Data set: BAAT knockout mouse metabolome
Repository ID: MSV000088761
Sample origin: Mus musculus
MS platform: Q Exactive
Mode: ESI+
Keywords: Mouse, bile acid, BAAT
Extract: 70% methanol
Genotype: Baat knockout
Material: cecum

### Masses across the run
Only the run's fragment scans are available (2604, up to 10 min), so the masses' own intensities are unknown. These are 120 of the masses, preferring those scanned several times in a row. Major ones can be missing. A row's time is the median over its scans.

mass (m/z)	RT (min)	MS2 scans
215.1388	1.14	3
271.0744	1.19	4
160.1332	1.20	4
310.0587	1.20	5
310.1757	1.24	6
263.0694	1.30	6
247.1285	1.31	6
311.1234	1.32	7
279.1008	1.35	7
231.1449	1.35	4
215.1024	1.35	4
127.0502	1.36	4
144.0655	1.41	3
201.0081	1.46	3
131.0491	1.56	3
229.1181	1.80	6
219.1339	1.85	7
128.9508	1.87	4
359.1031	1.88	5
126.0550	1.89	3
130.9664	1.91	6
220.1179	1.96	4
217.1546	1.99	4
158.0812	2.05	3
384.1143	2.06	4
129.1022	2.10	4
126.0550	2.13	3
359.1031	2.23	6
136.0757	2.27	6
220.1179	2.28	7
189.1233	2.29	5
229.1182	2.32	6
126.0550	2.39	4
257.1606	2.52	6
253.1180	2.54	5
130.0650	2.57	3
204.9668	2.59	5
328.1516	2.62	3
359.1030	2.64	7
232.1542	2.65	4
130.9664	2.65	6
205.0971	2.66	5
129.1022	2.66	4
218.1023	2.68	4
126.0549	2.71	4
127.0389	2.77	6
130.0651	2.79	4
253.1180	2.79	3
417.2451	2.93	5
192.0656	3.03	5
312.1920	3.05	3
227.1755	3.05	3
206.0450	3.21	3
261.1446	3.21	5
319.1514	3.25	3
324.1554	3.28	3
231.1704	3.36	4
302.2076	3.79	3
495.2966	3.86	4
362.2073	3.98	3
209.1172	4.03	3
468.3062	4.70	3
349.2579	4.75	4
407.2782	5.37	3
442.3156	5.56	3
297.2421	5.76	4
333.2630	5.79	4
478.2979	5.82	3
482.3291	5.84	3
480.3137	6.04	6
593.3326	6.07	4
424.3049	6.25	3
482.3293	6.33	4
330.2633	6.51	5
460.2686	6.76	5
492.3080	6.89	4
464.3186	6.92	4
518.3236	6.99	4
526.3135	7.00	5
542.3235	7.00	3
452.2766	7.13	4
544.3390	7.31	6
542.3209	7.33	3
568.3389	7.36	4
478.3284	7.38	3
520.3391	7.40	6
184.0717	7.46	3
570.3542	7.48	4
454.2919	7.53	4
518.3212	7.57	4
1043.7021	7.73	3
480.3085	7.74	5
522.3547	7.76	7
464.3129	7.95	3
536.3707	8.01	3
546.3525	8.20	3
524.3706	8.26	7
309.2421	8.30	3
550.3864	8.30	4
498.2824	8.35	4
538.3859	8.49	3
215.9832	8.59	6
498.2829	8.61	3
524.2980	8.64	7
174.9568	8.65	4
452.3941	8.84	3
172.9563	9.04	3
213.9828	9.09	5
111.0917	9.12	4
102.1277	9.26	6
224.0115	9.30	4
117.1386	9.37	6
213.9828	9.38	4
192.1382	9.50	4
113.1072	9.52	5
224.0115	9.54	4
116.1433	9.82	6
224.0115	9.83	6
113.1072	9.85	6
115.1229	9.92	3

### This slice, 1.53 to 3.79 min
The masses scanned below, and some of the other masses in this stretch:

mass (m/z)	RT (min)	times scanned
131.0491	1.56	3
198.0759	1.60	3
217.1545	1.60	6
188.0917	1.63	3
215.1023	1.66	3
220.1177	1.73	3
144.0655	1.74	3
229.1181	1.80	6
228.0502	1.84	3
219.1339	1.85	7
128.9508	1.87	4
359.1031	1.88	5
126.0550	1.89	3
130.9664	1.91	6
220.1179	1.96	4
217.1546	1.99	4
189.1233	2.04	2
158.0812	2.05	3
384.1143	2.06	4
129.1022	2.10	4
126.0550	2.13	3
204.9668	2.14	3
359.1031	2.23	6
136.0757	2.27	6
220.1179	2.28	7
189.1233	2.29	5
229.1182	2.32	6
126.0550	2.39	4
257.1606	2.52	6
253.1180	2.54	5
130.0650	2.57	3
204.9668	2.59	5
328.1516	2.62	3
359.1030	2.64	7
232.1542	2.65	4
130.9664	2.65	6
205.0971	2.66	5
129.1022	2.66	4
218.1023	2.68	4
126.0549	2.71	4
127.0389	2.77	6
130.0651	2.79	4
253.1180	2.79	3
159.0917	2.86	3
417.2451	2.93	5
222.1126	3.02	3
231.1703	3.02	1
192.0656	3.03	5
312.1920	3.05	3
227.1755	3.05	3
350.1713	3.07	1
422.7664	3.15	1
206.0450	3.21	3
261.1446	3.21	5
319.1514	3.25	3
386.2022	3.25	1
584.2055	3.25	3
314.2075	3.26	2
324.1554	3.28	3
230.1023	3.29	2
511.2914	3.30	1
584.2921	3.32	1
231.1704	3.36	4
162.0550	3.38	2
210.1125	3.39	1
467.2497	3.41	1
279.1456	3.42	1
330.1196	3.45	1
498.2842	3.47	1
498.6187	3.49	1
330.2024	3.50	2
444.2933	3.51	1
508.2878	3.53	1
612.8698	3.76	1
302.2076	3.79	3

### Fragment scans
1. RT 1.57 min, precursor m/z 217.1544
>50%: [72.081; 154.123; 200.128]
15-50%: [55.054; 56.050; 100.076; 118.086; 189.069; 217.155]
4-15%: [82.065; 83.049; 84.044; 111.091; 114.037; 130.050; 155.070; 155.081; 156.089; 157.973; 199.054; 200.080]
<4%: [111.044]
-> Tentatively 2-(5-aminopentanoylamino)-3-methylbutanoic acid, CC(C)C(NC(=O)CCCCN)C(=O)O (C10H20N2O3, [M+H]+).
Chance of each structure for C10H20N2O3 [M+H]+:
- 2-(5-aminopentanoylamino)-3-methylbutanoic acid, CC(C)C(NC(=O)CCCCN)C(=O)O: 0.61
- 2-(5-aminopentanoylamino)pentanoic acid, CCCC(NC(=O)CCCCN)C(=O)O: 0.05
- not listed: 0.34
Peak formulas, by exact mass:
- 55.054 C4H7+
- 56.050 C3H6N+
- 72.081 C4H10N+
- 82.065 C5H8N+
- 83.049 C5H7O+
- 84.044 C4H6NO+
- 100.076 C5H10NO+
- 111.091 C6H11N2+
- 118.086 C5H12NO2+ (C5H9NO lost)
- 130.050 C5H8NO3+ (C5H13N lost)
- 154.123 C9H16NO+ (CH5NO2 lost)
- 155.081 C7H11N2O2+
- 200.128 C10H18NO3+ (NH3 lost)
- 217.155 C10H21N2O3+ precursor

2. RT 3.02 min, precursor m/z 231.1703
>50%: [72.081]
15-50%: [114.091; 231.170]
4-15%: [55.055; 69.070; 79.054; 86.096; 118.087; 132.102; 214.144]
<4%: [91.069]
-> Likely formula C11H22N2O3 ([M+H]+, ion C11H23N2O3+). Likely class: Carboxylic acids and derivatives.
Peak formulas, by exact mass:
- 55.055 C4H7+
- 69.070 C5H9+
- 72.081 C4H10N+
- 79.054 C6H7+
- 86.096 C5H12N+
- 114.091 C6H12NO+
- 118.087 C5H12NO2+
- 132.102 C6H14NO2+ (C5H9NO lost)
- 214.144 C11H20NO3+ (NH3 lost)
- 231.170 C11H23N2O3+ precursor

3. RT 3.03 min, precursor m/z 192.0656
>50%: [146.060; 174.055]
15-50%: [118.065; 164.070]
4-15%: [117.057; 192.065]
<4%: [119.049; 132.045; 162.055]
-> Likely formula C10H9NO3 ([M+H]+, ion C10H10NO3+).
Peak formulas, by exact mass:
- 118.065 C8H8N+ (C2H2O3 lost)
- 146.060 C9H8NO+ (CH2O2 lost)
- 164.070 C9H10NO2+ (CO lost)
- 174.055 C10H8NO2+ (H2O lost)
- 192.065 C10H10NO3+ precursor

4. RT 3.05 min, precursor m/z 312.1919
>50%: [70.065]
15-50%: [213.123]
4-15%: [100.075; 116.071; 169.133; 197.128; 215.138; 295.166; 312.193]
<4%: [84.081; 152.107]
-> Likely formula C15H25N3O4 ([M+H]+, ion C15H26N3O4+).
Chance of each structure for C15H25N3O4 [M+H]+:
- NCCCCC(=O)N1CCCC1C(=O)N1CCCC1C(=O)O (in silico): 0.16
- Val-pro-pro, CC(C)C(N)C(=O)N1CCCC1C(=O)N1CCCC1C(=O)O: 0.08
- not listed: 0.76
Peak formulas, by exact mass:
- 70.065 C4H8N+
- 100.075 C5H10NO+
- 116.071 C5H10NO2+
- 169.133 C9H17N2O+
- 197.128 C10H17N2O2+
- 213.123 C10H17N2O3+ (C5H9NO lost)
- 215.138 C10H19N2O3+ (C5H7NO lost)
- 295.166 C15H23N2O4+ (NH3 lost)
- 312.193 C15H26N3O4+ precursor

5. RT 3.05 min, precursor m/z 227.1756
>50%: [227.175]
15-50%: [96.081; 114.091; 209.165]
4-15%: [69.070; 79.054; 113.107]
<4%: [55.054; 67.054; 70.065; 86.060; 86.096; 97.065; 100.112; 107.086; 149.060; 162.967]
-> Ion formula C12H23N2O2+; adduct and structure open.
Peak formulas, by exact mass:
- 55.054 C4H7+
- 67.054 C5H7+
- 69.070 C5H9+
- 79.054 C6H7+
- 86.060 C4H8NO+
- 86.096 C5H12N+
- 96.081 C6H10N+
- 97.065 C6H9O+
- 100.112 C6H14N+
- 107.086 C8H11+
- 113.107 C6H13N2+
- 114.091 C6H12NO+
- 209.165 C12H21N2O+ (H2O lost)
- 227.175 C12H23N2O2+ precursor

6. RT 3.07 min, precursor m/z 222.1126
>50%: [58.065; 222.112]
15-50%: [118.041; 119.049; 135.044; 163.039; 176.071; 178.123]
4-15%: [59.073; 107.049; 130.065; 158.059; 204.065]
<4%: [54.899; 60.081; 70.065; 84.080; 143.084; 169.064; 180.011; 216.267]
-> Ion formula C12H16NO3+; adduct and structure open.
Peak formulas, by exact mass:
- 58.065 C3H8N+
- 60.081 C3H10N+
- 70.065 C4H8N+
- 84.080 C5H10N+
- 107.049 C7H7O+
- 118.041 C8H6O+•
- 119.049 C8H7O+
- 130.065 C9H8N+ (C3H8O3 lost)
- 135.044 C8H7O2+ (C4H9NO lost)
- 158.059 C10H8NO+
- 163.039 C9H7O3+ (C3H9N lost)
- 169.064 C12H9O+ (2 H2O + NH3 lost)
- 176.071 C10H10NO2+ (C2H6O lost)
- 178.123 C11H16NO+ (CO2 lost)
- 222.112 C12H16NO3+ precursor

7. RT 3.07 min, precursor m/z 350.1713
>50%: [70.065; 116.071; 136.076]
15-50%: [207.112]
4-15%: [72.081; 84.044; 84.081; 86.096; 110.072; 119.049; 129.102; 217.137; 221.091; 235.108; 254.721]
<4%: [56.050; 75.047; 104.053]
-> Likely Ala-Tyr-Pro, CC(N)C(=O)NC(Cc1ccc(O)cc1)C(=O)N1CCCC1C(=O)O or a close isomer (C17H23N3O5, [M+H]+).
Peak formulas, by exact mass:
- 70.065 C4H8N+
- 72.081 C4H10N+
- 84.044 C4H6NO+
- 84.081 C5H10N+
- 86.096 C5H12N+
- 110.072 C5H8N3+
- 116.071 C5H10NO2+
- 119.049 C8H7O+
- 129.102 C6H13N2O+
- 136.076 C8H10NO+
- 207.112 C11H15N2O2+
- 221.091 C11H13N2O3+
- 235.108 C12H15N2O3+

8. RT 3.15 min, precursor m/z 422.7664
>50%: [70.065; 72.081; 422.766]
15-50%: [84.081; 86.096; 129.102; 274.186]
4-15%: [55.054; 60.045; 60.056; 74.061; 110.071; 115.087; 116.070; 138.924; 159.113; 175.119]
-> Fragments with one fitting formula: 159.113 C7H15N2O2+, 116.070 C5H10NO2+, 115.087 C5H11N2O+, 110.071 C5H8N3+, 86.096 C5H12N+, 84.081 C5H10N+, 74.061 C3H8NO+, 72.081 C4H10N+, 70.065 C4H8N+, 60.045 C2H6NO+, 55.054 C4H7+. Often a marker: 86.096 (leucine or isoleucine immonium), 84.081 (lysine or pipecolate immonium), 70.065 (proline immonium); isomers are possible.

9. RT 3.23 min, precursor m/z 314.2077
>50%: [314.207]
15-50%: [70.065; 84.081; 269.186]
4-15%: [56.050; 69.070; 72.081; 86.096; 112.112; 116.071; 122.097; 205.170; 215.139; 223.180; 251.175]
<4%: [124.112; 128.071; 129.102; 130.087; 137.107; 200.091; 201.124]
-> Best ion formula, uncertain: C15H28N3O4+. A better scan would help confirm this.
Peak formulas, by exact mass:
- 56.050 C3H6N+
- 69.070 C5H9+
- 70.065 C4H8N+
- 72.081 C4H10N+
- 84.081 C5H10N+
- 86.096 C5H12N+
- 112.112 C7H14N+
- 116.071 C5H10NO2+
- 122.097 C8H12N+
- 124.112 C8H14N+
- 128.071 C6H10NO2+
- 129.102 C6H13N2O+
- 130.087 C6H12NO2+
- 137.107 C8H13N2+
- 200.091 C9H14NO4+
- 201.124 C9H17N2O3+
- 205.170 C13H21N2+
- 215.139 C10H19N2O3+ (C5H9NO lost)
- 223.180 C13H23N2O+ (C2H5NO3 lost)
- 251.175 C14H23N2O2+ (CH5NO2 lost)
- 269.186 C14H25N2O3+ (CH3NO lost)
- 314.207 C15H28N3O4+ precursor

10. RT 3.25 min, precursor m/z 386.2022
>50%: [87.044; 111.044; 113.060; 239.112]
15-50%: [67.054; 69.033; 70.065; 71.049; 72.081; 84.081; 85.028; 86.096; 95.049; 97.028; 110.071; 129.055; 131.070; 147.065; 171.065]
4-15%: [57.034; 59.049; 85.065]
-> Ranked ion formulas (unconfirmed): C15H32NO10+, score 0.58. If C15H32NO10+: peaks explained: 239.112 C9H19O7+, 171.065 C8H11O4+, 147.065 C6H11O4+, 131.070 C6H11O3+, 129.055 C6H9O3+, 113.060 C6H9O2+, 111.044 C6H7O2+, 97.028 C5H5O2+, 95.049 C6H7O+, 87.044 C4H7O2+, 85.065 C5H9O+, 85.028 C4H5O2+, 71.049 C4H7O+, 69.033 C4H5O+, 67.054 C5H7+, 59.049 C3H7O+, 57.034 C3H5O+.

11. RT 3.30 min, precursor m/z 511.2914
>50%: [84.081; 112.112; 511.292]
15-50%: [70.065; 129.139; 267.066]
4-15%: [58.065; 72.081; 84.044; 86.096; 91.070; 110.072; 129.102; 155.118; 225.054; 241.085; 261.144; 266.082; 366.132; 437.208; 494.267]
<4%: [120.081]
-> Ranked ion formulas (unconfirmed): C28H39N4O5+, score 0.73. If right, neutral C28H38N4O5, [M+H]+. If C28H39N4O5+: assigned ions: 437.208 C25H29N2O5+, 261.144 C11H21N2O5+, 241.085 C15H13O3+, 225.054 C14H9O3+, 155.118 C8H15N2O+, 129.139 C7H17N2+, 129.102 C6H13N2O+, 120.081 C8H10N+, 112.112 C7H14N+, 110.072 C5H8N3+, 86.096 C5H12N+, 84.081 C5H10N+, 84.044 C4H6NO+, 72.081 C4H10N+, 70.065 C4H8N+, 58.065 C3H8N+.

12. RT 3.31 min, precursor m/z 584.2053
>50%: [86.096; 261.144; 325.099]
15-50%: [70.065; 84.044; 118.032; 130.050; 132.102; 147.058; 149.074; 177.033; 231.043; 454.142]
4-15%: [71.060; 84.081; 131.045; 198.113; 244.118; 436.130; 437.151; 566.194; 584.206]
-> Best ion formula, uncertain: C21H38N5O10S2+.
Chance of each structure for C21H37N5O10S2 [M+H]+:
- CC(C)(CO)C(O)C(=O)NCCC(=O)NCCSSCC(NC(=O)CCC(N)C(=O)O)C(=O)NCC(=O)O (in silico): 0.16
- not listed: 0.84
Peak formulas, by exact mass:
- 70.065 C4H8N+
- 71.060 C3H7N2+
- 84.044 C4H6NO+
- 84.081 C5H10N+
- 86.096 C5H12N+
- 118.032 C4H8NOS+
- 130.050 C5H8NO3+
- 131.045 C4H7N2O3+
- 132.102 C6H14NO2+
- 147.058 C5H11N2OS+
- 149.074 C5H13N2OS+
- 198.113 C10H16NO3+
- 454.142 C15H28N5O7S2+
- 566.194 C21H36N5O9S2+ (H2O lost)
- 584.206 C21H38N5O10S2+ precursor

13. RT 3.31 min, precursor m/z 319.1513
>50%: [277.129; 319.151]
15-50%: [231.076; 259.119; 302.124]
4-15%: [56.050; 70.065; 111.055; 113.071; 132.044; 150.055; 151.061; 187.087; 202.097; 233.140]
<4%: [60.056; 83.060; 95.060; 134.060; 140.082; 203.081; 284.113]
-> Best ion formula, uncertain: C14H19N6O3+. A better scan would help confirm this.
Peak formulas, by exact mass:
- 56.050 C3H6N+
- 70.065 C4H8N+
- 83.060 C4H7N2+
- 111.055 C5H7N2O+
- 113.071 C5H9N2O+
- 132.044 C8H6NO+
- 150.055 C8H8NO2+
- 151.061 C6H7N4O+
- 187.087 C11H11N2O+
- 202.097 C11H12N3O+
- 231.076 C12H11N2O3+ (C2H8N4 lost)
- 233.140 C12H17N4O+ (C2H2N2O2 lost)
- 259.119 C13H15N4O2+ (CH4N2O lost)
- 277.129 C13H17N4O3+ (CH2N2 lost)
- 284.113 C14H14N5O2+ (H2O + NH3 lost)
- 302.124 C14H16N5O3+ (NH3 lost)
- 319.151 C14H19N6O3+ precursor

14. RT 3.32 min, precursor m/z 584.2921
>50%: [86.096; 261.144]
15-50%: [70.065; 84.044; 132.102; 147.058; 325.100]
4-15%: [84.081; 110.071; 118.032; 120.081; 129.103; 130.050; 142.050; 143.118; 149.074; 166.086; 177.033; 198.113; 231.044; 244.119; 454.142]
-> Fragments with one fitting formula: 166.086 C9H12NO2+, 143.118 C7H15N2O+, 142.050 C6H8NO3+, 132.102 C6H14NO2+, 130.050 C5H8NO3+, 120.081 C8H10N+, 110.071 C5H8N3+, 86.096 C5H12N+, 84.081 C5H10N+, 84.044 C4H6NO+, 70.065 C4H8N+. Often a marker: 86.096 (leucine or isoleucine immonium), 84.044 (glutamate or glutamine fragment), 70.065 (proline immonium); isomers are possible.

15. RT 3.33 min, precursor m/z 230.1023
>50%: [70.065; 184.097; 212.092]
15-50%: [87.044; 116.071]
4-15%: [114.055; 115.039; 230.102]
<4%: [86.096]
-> [M+H]+ of C10H15NO5, probably 1-(4-carboxybutanoyl)pyrrolidine-2-carboxylic acid, O=C(O)CCCC(=O)N1CCCC1C(=O)O.
Chance of each structure for C10H15NO5 [M+H]+:
- 1-(4-carboxybutanoyl)pyrrolidine-2-carboxylic acid, O=C(O)CCCC(=O)N1CCCC1C(=O)O: 0.71
- 1-[(3R)-3-carboxybutanoyl]pyrrolidine-2-carboxylic acid, CC(CC(=O)N1CCCC1C(=O)O)C(=O)O: 0.03
- not listed: 0.26
Peak formulas, by exact mass:
- 70.065 C4H8N+ pyrrolinium (proline/pyrrolidine immonium)
- 87.044 C4H7O2+ from *CCCC(=O)O
- 114.055 C5H8NO2+ from *N1CCCC1C(=O)O
- 115.039 C5H7O3+ from *C(=O)CCCC(=O)O
- 116.071 C5H10NO2+ from *N1CCCC1C(=O)O
- 184.097 C9H14NO3+ (CH2O2 lost)
- 212.092 C10H14NO4+ (H2O lost)
- 230.102 C10H16NO5+ precursor

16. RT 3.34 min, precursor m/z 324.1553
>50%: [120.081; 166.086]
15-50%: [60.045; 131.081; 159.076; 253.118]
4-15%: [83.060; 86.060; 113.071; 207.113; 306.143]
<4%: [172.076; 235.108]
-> Likely Ala-Ser-Phe, CC(N)C(=O)NC(CO)C(=O)NC(Cc1ccccc1)C(=O)O or a close isomer (C15H21N3O5, [M+H]+).
Peak formulas, by exact mass:
- 60.045 C2H6NO+
- 83.060 C4H7N2+
- 86.060 C4H8NO+
- 113.071 C5H9N2O+
- 120.081 C8H10N+
- 131.081 C5H11N2O2+
- 159.076 C6H11N2O3+
- 166.086 C9H12NO2+
- 207.113 C11H15N2O2+
- 253.118 C12H17N2O4+ (C3H5NO lost)
- 306.143 C15H20N3O4+ (H2O lost)

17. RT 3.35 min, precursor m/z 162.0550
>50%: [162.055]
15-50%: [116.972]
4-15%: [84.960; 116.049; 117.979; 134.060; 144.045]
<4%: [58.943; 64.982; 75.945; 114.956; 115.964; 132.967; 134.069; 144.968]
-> Likely formula C9H7NO2 ([M+H]+, ion C9H8NO2+).

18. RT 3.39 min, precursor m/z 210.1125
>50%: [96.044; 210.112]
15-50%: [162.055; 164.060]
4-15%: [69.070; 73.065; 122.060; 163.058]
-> Best ion formula, uncertain: C11H16NO3+.
Chance of each structure for C11H15NO3 [M+H]+:
- 2-(3-hydroxypyridin-1-ium-1-yl)-4-methylpentanoate, CC(C)CC(C(=O)[O-])[n+]1cccc(O)c1: 0.14
- not listed: 0.86
Peak formulas, by exact mass:
- 69.070 C5H9+
- 73.065 C4H9O+
- 96.044 C5H6NO+
- 122.060 C7H8NO+ (C4H8O2 lost)
- 162.055 C9H8NO2+
- 210.112 C11H16NO3+ precursor

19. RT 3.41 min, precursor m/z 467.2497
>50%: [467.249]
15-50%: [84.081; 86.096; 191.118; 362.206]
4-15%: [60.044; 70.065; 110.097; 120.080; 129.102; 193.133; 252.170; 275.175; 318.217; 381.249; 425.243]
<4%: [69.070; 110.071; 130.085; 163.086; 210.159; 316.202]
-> Best ion formula, uncertain: C22H35N4O7+.
Chance of each structure for C22H34N4O7 [M+H]+:
- CC(=O)NC(CCCCN=c1ccn(CCCCC(NC(C)=O)C(=O)O)c(C)c1O)C(=O)O: 0.11
- not listed: 0.89
Peak formulas, by exact mass:
- 60.044 C2H6NO+
- 69.070 C5H9+
- 70.065 C4H8N+
- 84.081 C5H10N+
- 86.096 C5H12N+
- 110.071 C5H8N3+
- 110.097 C7H12N+
- 120.080 C8H10N+
- 129.102 C6H13N2O+
- 130.085 C6H12NO2+
- 163.086 C9H11N2O+
- 191.118 C11H15N2O+
- 193.133 C11H17N2O+
- 210.159 C11H20N3O+
- 252.170 C13H22N3O2+
- 275.175 C16H23N2O2+
- 316.202 C18H26N3O2+
- 318.217 C18H28N3O2+
- 362.206 C19H28N3O4+
- 381.249 C19H33N4O4+ (C3H2O3 lost)
- 467.249 C22H35N4O7+ precursor

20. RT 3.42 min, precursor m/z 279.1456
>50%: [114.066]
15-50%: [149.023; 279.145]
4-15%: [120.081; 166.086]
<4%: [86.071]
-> Likely CN(CC(=O)NC(Cc1ccccc1)C(=O)O)C(=N)N or a close isomer (C13H18N4O3, [M+H]+).
Peak formulas, by exact mass:
- 114.066 C4H8N3O+
- 120.081 C8H10N+
- 149.023 C8H5O3+
- 166.086 C9H12NO2+
- 279.145 C13H19N4O3+ precursor

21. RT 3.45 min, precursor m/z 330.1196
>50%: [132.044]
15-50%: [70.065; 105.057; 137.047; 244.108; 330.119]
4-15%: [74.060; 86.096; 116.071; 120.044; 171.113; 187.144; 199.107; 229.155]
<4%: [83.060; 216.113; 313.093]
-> Likely formula C15H15N5O4 ([M+H]+, ion C15H16N5O4+).
Peak formulas, by exact mass:
- 70.065 C4H8N+
- 74.060 C3H8NO+
- 105.057 C7H7N+•
- 116.071 C5H10NO2+
- 120.044 C7H6NO+
- 132.044 C8H6NO+
- 137.047 C7H7NO2+•
- 244.108 C13H14N3O2+ (C2H2N2O2 lost)
- 330.119 C15H16N5O4+ precursor

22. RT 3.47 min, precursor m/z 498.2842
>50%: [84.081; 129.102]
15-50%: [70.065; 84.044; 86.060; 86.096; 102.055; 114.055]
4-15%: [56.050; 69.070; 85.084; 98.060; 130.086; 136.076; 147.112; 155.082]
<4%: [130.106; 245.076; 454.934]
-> Fragments with one fitting formula: 136.076 C8H10NO+, 130.086 C6H12NO2+, 129.102 C6H13N2O+, 114.055 C5H8NO2+, 102.055 C4H8NO2+, 98.060 C5H8NO+, 86.096 C5H12N+, 86.060 C4H8NO+, 84.081 C5H10N+, 84.044 C4H6NO+, 70.065 C4H8N+, 56.050 C3H6N+. Often a marker: 86.096 (leucine or isoleucine immonium), 84.081 (lysine or pipecolate immonium), 84.044 (glutamate or glutamine fragment); isomers are possible.

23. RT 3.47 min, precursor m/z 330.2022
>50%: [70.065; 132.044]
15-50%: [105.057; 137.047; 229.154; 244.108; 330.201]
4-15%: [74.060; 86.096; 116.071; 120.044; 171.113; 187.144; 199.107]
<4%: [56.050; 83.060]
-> Likely formula C15H27N3O5 ([M+H]+, ion C15H28N3O5+). Likely class: Carboxylic acids and derivatives.
Chance of each structure for C15H27N3O5 [M+H]+:
- Thr-Leu-Pro, CC(C)CC(NC(=O)C(N)C(C)O)C(=O)N1CCCC1C(=O)O: 0.09
- Thr-Ile-Pro, CCC(C)C(NC(=O)C(N)C(C)O)C(=O)N1CCCC1C(=O)O: 0.09
- not listed: 0.82
Peak formulas, by exact mass:
- 70.065 C4H8N+
- 74.060 C3H8NO+
- 86.096 C5H12N+
- 105.057 C7H7N+•
- 116.071 C5H10NO2+
- 120.044 C7H6NO+
- 132.044 C8H6NO+
- 137.047 C7H7NO2+•
- 171.113 C8H15N2O2+
- 187.144 C9H19N2O2+
- 199.107 C9H15N2O3+
- 229.154 C11H21N2O3+
- 330.201 C15H28N3O5+ precursor

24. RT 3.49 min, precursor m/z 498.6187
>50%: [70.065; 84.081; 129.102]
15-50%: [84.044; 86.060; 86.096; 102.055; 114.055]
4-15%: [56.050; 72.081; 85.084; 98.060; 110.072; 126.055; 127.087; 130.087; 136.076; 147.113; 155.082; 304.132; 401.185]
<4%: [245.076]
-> Fragments with one fitting formula: 155.082 C7H11N2O2+, 147.113 C6H15N2O2+, 136.076 C8H10NO+, 129.102 C6H13N2O+, 127.087 C6H11N2O+, 126.055 C6H8NO2+, 114.055 C5H8NO2+, 102.055 C4H8NO2+, 98.060 C5H8NO+, 86.096 C5H12N+, 86.060 C4H8NO+, 84.081 C5H10N+, 84.044 C4H6NO+, 72.081 C4H10N+, 70.065 C4H8N+, 56.050 C3H6N+. Often a marker: 86.096 (leucine or isoleucine immonium), 84.081 (lysine or pipecolate immonium), 84.044 (glutamate or glutamine fragment); isomers are possible.

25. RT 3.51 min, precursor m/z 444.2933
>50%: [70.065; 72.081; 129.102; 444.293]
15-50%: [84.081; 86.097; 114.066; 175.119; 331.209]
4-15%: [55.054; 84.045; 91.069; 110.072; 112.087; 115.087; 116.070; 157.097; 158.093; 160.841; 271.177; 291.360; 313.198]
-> Fragments with one fitting formula: 157.097 C7H13N2O2+, 129.102 C6H13N2O+, 116.070 C5H10NO2+, 115.087 C5H11N2O+, 114.066 C4H8N3O+, 110.072 C5H8N3+, 86.097 C5H12N+, 84.081 C5H10N+, 84.045 C4H6NO+, 72.081 C4H10N+, 70.065 C4H8N+, 55.054 C4H7+. Often a marker: 86.097 (leucine or isoleucine immonium), 84.081 (lysine or pipecolate immonium), 70.065 (proline immonium); isomers are possible.

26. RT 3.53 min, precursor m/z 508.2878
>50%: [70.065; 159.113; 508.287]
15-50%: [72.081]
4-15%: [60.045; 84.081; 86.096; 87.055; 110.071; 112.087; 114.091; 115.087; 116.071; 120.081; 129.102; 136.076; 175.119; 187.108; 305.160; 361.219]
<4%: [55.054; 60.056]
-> Fragments with one fitting formula: 159.113 C7H15N2O2+, 136.076 C8H10NO+, 129.102 C6H13N2O+, 120.081 C8H10N+, 116.071 C5H10NO2+, 115.087 C5H11N2O+, 114.091 C6H12NO+, 112.087 C5H10N3+, 110.071 C5H8N3+, 87.055 C3H7N2O+, 86.096 C5H12N+, 84.081 C5H10N+, 72.081 C4H10N+, 70.065 C4H8N+, 60.045 C2H6NO+, 55.054 C4H7+. Often a marker: 70.065 (proline immonium); isomers are possible.

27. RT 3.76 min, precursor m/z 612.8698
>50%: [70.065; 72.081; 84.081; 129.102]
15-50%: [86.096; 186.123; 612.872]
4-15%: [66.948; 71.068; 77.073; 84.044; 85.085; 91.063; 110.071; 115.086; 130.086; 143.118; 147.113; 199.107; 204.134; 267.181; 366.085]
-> Fragments with one fitting formula: 147.113 C6H15N2O2+, 143.118 C7H15N2O+, 130.086 C6H12NO2+, 129.102 C6H13N2O+, 115.086 C5H11N2O+, 110.071 C5H8N3+, 86.096 C5H12N+, 84.081 C5H10N+, 84.044 C4H6NO+, 72.081 C4H10N+, 70.065 C4H8N+. Often a marker: 86.096 (leucine or isoleucine immonium), 84.081 (lysine or pipecolate immonium), 70.065 (proline immonium); isomers are possible.

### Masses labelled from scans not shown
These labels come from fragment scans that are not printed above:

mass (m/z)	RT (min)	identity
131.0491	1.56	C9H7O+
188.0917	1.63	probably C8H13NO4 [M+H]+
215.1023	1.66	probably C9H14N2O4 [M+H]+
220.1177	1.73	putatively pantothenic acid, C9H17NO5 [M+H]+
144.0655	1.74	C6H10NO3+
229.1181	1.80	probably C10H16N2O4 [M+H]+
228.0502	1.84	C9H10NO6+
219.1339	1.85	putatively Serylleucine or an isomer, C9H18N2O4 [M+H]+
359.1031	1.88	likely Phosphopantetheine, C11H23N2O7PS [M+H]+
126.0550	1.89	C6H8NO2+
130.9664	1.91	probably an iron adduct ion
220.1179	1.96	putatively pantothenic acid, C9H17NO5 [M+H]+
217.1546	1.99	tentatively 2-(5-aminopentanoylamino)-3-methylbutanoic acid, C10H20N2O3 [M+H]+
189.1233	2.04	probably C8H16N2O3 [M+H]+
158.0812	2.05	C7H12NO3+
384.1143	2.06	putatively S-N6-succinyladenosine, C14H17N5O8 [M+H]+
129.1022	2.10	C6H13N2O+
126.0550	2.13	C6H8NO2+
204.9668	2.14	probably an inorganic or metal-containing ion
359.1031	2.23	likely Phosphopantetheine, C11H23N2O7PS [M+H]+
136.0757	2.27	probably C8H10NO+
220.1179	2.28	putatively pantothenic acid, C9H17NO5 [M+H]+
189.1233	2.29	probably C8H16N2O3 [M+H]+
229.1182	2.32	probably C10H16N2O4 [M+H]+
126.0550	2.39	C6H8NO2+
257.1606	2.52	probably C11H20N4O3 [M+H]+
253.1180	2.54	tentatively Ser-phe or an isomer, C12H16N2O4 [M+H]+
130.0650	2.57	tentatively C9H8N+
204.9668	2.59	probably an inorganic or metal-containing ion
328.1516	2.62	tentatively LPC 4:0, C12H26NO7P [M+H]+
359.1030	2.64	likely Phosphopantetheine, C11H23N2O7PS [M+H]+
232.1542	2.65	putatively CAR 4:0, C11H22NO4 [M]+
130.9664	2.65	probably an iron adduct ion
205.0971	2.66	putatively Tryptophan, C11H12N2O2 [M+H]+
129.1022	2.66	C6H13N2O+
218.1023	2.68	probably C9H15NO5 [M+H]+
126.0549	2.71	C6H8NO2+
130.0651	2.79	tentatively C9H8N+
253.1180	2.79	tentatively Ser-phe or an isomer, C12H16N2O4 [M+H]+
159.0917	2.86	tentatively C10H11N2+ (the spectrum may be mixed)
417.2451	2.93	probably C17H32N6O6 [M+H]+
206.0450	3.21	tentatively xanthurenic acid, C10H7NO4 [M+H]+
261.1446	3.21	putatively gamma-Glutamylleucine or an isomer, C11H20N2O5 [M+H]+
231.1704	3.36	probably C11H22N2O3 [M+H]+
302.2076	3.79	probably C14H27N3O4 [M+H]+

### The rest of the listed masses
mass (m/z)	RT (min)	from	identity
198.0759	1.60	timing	probably [M+H-NH3]+ of the molecule that gives 215.1023 (C9H14N2O4)
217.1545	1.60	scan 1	tentatively 2-(5-aminopentanoylamino)-3-methylbutanoic acid, C10H20N2O3 [M+H]+
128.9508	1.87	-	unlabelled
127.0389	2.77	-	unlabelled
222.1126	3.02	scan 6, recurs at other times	C12H16NO3+ (perhaps background, or a peak's tail)
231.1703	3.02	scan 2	probably C11H22N2O3 [M+H]+
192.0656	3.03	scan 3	probably C10H9NO3 [M+H]+
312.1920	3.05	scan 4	probably C15H25N3O4 [M+H]+
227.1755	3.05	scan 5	C12H23N2O2+
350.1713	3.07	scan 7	likely Ala-Tyr-Pro or an isomer, C17H23N3O5 [M+H]+
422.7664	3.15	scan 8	unlabelled
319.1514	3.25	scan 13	tentatively C14H19N6O3+
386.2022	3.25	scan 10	unlabelled
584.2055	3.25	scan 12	tentatively C21H38N5O10S2+
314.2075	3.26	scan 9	tentatively C15H28N3O4+
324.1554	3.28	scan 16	likely Ala-Ser-Phe or an isomer, C15H21N3O5 [M+H]+
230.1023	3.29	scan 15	likely 1-(4-carboxybutanoyl)pyrrolidine-2-carboxylic acid, C10H15NO5 [M+H]+
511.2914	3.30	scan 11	unlabelled
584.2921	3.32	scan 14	unlabelled
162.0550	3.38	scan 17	probably C9H7NO2 [M+H]+
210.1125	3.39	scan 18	tentatively C11H16NO3+
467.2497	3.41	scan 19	tentatively C22H35N4O7+
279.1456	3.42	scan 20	likely CN(CC(=O)NC(Cc1ccccc1)C(=O)O)C(=N)N or an isomer, C13H18N4O3 [M+H]+
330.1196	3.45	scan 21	probably C15H15N5O4 [M+H]+
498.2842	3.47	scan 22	unlabelled
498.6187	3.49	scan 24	unlabelled
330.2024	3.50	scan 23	probably C15H27N3O5 [M+H]+
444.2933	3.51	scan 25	unlabelled
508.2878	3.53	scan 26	unlabelled
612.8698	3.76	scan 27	unlabelled

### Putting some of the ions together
- At 1.66 min, 2 masses probably come from one molecule, C9H14N2O4: 215.1023 [M+H]+ and 198.0759 [M+H-NH3]+.